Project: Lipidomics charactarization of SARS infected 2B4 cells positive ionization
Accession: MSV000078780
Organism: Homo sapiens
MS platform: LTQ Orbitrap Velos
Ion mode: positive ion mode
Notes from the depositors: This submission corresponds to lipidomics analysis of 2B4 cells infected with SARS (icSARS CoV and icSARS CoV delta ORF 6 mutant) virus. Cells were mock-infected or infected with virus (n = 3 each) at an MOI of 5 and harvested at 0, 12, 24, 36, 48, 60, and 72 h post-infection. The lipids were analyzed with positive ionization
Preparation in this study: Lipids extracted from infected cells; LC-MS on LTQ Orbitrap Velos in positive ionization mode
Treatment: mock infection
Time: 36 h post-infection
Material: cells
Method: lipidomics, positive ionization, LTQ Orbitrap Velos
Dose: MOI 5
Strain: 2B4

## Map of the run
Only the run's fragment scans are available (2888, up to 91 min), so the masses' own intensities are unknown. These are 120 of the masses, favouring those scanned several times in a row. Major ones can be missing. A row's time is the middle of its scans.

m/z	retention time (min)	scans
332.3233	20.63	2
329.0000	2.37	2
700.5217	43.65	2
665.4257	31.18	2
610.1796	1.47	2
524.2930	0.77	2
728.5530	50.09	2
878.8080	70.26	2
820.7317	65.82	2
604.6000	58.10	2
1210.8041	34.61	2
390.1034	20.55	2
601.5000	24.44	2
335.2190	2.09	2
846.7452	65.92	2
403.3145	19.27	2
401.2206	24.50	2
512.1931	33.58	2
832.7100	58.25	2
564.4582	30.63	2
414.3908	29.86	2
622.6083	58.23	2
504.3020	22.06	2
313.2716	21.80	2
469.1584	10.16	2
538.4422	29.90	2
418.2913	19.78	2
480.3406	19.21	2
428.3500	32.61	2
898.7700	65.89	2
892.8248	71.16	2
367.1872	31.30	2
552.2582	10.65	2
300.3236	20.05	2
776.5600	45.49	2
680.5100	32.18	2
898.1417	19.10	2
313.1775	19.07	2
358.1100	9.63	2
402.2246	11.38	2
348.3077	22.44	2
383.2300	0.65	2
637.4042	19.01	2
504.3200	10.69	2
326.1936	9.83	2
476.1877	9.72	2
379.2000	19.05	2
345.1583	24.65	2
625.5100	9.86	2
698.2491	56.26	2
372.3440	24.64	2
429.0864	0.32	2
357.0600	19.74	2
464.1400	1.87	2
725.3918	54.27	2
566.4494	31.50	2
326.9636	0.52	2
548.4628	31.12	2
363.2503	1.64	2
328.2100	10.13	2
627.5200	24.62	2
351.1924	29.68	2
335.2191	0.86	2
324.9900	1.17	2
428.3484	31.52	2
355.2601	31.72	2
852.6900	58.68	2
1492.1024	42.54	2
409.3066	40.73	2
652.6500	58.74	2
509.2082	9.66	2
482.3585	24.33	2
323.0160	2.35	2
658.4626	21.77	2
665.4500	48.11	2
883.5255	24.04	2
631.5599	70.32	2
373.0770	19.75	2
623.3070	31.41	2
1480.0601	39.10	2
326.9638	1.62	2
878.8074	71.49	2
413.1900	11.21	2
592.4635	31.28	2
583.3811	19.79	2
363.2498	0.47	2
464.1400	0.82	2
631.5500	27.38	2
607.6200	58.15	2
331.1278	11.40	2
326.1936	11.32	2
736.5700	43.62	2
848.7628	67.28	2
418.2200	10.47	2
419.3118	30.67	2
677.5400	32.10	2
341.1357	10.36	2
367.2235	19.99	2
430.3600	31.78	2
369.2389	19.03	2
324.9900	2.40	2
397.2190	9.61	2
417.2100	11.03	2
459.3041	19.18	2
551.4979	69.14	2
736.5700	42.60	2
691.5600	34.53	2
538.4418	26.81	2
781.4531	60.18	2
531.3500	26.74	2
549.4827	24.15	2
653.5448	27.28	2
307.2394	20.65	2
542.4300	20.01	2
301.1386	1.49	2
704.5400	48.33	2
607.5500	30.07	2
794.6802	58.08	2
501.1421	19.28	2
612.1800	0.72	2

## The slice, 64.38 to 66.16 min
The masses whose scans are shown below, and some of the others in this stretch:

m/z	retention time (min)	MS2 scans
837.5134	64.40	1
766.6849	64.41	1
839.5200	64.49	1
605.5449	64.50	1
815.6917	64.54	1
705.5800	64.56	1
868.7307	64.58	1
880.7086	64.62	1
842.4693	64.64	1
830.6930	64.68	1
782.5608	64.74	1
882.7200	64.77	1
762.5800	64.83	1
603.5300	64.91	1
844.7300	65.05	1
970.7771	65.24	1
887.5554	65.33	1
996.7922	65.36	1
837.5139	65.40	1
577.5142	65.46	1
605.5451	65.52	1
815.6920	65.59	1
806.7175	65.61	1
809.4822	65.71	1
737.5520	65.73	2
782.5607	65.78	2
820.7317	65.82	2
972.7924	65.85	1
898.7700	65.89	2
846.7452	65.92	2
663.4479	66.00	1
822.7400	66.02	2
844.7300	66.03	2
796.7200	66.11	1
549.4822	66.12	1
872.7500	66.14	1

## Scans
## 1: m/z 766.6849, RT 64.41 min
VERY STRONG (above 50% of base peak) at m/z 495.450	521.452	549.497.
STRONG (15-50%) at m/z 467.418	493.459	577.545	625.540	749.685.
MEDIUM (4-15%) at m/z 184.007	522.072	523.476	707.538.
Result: C47H92NO6+; most likely C47H88O6 as [M+NH4]+. No structure assigned.

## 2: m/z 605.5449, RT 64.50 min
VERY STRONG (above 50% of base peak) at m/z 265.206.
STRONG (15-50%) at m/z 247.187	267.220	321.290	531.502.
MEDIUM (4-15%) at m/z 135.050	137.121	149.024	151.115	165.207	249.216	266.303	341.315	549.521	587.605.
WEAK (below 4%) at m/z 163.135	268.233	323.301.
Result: The ion is C39H73O4+. This scan alone may not settle the call.

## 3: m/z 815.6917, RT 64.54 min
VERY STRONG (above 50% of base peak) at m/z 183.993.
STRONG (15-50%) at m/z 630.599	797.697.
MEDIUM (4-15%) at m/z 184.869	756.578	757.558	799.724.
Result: Ion formula probably C47H96N2O6P+.

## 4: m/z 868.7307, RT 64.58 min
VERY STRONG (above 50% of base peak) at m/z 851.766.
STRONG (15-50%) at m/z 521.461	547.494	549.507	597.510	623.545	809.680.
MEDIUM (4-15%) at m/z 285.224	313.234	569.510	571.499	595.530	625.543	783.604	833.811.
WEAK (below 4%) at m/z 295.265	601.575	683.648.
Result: Ion formula probably C55H98NO6+.

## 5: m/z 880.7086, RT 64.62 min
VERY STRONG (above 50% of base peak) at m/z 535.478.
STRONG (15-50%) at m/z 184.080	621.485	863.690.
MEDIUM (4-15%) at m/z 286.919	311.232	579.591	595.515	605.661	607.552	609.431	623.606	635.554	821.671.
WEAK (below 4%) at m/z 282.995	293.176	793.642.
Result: Ion formula probably C52H99NO7P+. This scan alone may not settle the call.

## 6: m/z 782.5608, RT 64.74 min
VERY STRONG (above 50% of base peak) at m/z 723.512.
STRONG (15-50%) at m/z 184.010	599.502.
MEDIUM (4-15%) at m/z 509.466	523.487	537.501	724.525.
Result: Ion formula probably C44H81NO8P+. This scan alone may not settle the call. Much of the strong signal is not assigned to this ion.

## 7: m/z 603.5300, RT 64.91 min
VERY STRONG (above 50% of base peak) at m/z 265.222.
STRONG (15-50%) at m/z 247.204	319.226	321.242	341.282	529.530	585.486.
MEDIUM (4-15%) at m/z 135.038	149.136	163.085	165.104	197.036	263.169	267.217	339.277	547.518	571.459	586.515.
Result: Ion formula probably C39H71O4+.

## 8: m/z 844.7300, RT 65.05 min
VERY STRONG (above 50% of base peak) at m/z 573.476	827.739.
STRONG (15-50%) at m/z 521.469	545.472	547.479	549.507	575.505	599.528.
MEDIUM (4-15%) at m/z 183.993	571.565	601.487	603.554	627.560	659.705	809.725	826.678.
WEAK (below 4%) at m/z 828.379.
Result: Ion formula probably C53H98NO6+.

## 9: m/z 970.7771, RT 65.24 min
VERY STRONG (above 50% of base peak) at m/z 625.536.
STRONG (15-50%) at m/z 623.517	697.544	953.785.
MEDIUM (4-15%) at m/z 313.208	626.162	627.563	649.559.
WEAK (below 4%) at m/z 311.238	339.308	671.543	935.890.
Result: Ion formula probably C63H104NO6+.
Assigned peaks:
625.536: C38H73O6+
649.559: C40H75NO5+•

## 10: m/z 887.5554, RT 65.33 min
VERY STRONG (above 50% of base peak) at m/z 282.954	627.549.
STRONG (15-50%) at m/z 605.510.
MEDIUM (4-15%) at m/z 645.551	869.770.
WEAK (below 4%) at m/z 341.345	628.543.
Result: Ion formula probably C47H84O13P+. This scan alone may not settle the call.

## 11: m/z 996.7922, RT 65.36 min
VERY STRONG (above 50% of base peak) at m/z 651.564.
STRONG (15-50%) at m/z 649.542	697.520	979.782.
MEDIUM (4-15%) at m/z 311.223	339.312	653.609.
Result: Ion formula probably C65H106NO6+.
Assigned peaks:
651.564: C44H75O3+

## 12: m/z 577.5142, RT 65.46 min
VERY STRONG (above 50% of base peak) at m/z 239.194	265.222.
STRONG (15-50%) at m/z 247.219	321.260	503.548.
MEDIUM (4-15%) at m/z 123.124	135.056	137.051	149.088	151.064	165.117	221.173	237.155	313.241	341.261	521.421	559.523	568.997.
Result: Ion formula probably C37H69O4+. This scan alone may not settle the call.

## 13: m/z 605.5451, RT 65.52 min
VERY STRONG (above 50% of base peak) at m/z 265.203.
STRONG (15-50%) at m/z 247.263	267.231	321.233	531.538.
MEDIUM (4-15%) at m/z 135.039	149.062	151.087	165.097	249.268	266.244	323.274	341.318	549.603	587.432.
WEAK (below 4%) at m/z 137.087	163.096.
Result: Ion formula probably C39H73O4+. This scan alone may not settle the call.

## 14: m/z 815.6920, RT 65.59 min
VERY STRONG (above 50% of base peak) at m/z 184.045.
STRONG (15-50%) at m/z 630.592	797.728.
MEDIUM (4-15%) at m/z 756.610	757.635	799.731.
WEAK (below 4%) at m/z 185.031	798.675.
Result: Ion formula probably C47H96N2O6P+. This scan alone may not settle the call.

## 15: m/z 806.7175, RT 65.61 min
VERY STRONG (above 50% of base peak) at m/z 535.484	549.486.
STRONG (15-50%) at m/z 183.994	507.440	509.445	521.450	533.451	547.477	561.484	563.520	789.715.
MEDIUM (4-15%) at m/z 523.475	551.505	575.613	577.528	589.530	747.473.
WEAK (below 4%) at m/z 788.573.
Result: The ion is C50H96NO6+.

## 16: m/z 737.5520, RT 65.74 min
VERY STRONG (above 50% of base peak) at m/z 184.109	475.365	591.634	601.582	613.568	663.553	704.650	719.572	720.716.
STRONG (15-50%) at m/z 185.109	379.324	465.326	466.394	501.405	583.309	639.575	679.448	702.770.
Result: Ion formula probably C42H78N2O6P+. This scan alone may not settle the call.

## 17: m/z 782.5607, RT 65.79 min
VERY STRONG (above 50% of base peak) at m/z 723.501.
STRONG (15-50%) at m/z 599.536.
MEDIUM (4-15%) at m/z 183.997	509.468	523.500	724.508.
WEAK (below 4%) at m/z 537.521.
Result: Ion formula probably C42H82NNaO8P+. This scan alone may not settle the call.

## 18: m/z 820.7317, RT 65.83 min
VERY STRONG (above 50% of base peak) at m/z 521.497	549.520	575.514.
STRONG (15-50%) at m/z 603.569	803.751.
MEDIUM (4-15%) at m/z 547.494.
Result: The ion is C51H98NO6+. This scan alone may not settle the call.

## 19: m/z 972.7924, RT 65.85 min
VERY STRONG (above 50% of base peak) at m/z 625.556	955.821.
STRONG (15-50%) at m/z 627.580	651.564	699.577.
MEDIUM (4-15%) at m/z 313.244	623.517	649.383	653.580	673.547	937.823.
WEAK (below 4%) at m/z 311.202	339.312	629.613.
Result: Ion formula probably C63H106NO6+. This scan alone may not settle the call.

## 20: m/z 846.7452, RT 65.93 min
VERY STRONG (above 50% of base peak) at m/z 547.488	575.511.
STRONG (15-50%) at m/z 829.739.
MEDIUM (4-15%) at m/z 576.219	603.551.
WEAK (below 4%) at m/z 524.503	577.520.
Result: Ion formula probably C53H100NO6+.

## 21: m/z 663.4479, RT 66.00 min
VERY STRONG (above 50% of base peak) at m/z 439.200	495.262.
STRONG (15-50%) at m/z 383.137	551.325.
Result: [M+H]+ of C42H63O4P; probably Tris(2,4-di-tert-butylphenyl)phosphate, CC(C)(C)c1ccc(OP(=O)(Oc2ccc(C(C)(C)C)cc2C(C)(C)C)Oc2ccc(C(C)(C)C)cc2C(C)(C)C)c(C(C)(C)C)c1 or a near isomer. Likely class: Organic phosphoric acids and derivatives.
Assigned peaks:
383.137: C22H24O4P+
439.200: C26H32O4P+
495.262: C30H40O4P+ (loss of C12H24)
551.325: C34H48O4P+ (loss of C8H16)
Candidates for C42H63O4P [M+H]+, with the chance of each:
Tris(2,4-di-tert-butylphenyl)phosphate, CC(C)(C)c1ccc(OP(=O)(Oc2ccc(C(C)(C)C)cc2C(C)(C)C)Oc2ccc(C(C)(C)C)cc2C(C)(C)C)c(C(C)(C)C)c1 (43%)
tris(3,5-ditert-butylphenyl) phosphate, CC(C)(C)c1cc(OP(=O)(Oc2cc(C(C)(C)C)cc(C(C)(C)C)c2)Oc2cc(C(C)(C)C)cc(C(C)(C)C)c2)cc(C(C)(C)C)c1 (3%)
something else (54%)

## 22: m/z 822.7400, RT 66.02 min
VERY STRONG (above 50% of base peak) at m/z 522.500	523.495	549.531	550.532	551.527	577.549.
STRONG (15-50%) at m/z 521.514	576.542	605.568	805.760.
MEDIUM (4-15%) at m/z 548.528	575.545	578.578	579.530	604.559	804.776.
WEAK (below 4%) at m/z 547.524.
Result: Ion formula probably C51H98NO6+. What was isolated is the M+2 isotope of that ion.

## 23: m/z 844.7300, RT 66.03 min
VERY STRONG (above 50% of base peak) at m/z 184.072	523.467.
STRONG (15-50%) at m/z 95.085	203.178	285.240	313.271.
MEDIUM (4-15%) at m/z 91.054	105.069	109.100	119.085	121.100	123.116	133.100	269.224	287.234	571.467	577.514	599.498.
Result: Level 3: TG 50:4 | C53H94O6 | [M+NH4]+. Sum composition; the individual chains are not resolved.
Assigned peaks:
91.054: C7H7+
95.085: C7H11+
105.069: C8H9+
109.100: C8H13+
119.085: C9H11+
121.100: C9H13+
123.116: C9H15+
133.100: C10H13+
203.178: C15H23+
269.224: C20H29+
285.240: C17H33O3+
287.234: C20H31O+
313.271: C19H37O3+
523.467: C33H63O4+
571.467: C37H63O4+
577.514: C37H69O4+
599.498: C39H67O4+

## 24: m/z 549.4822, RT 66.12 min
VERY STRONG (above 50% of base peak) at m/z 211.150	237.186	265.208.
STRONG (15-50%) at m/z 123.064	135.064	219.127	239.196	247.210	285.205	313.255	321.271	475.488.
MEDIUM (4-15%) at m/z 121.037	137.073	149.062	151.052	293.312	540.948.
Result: Ion formula probably C35H65O4+. This scan alone may not settle the call.

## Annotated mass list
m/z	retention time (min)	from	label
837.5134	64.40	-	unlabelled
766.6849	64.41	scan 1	probably C47H88O6 [M+NH4]+
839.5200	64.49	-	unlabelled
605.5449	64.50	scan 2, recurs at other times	probably C39H73O4+ (perhaps background, or a peak's tail)
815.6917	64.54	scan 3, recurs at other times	tentatively C47H96N2O6P+ (perhaps background, or a peak's tail)
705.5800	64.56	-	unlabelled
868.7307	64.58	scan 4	tentatively C55H98NO6+
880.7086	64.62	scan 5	tentatively C52H99NO7P+
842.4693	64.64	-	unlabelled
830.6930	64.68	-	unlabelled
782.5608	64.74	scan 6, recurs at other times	tentatively C44H81NO8P+ (the spectrum may be mixed) (perhaps background, or a peak's tail)
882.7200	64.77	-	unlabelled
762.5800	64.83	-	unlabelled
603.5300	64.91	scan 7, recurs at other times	tentatively C39H71O4+ (perhaps background, or a peak's tail)
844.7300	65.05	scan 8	tentatively C53H98NO6+
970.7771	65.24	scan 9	tentatively C63H104NO6+
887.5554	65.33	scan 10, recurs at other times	tentatively C47H84O13P+ (perhaps background, or a peak's tail)
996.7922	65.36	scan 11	tentatively C65H106NO6+
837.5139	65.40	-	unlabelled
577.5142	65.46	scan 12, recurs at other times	tentatively C37H69O4+ (perhaps background, or a peak's tail)
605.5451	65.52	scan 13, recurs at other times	tentatively C39H73O4+ (perhaps background, or a peak's tail)
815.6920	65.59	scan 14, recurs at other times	tentatively C47H96N2O6P+ (perhaps background, or a peak's tail)
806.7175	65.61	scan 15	probably C50H96NO6+
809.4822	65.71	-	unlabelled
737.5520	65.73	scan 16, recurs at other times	tentatively C42H78N2O6P+ (perhaps background, or a peak's tail)
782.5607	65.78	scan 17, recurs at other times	tentatively C42H82NNaO8P+ (perhaps background, or a peak's tail)
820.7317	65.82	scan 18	probably C51H98NO6+
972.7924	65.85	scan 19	tentatively C63H106NO6+
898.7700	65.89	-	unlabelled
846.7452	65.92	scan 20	tentatively C53H100NO6+
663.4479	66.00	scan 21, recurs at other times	likely Tris(2,4-di-tert-butylphenyl)phosphate or an isomer, C42H63O4P [M+H]+, usually a lab contaminant (perhaps background, or a peak's tail)
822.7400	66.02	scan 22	perhaps an isotope peak of C51H98NO6+
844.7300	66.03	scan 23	TG 50:4, C53H94O6 [M+NH4]+
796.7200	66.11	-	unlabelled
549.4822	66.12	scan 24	tentatively C35H65O4+
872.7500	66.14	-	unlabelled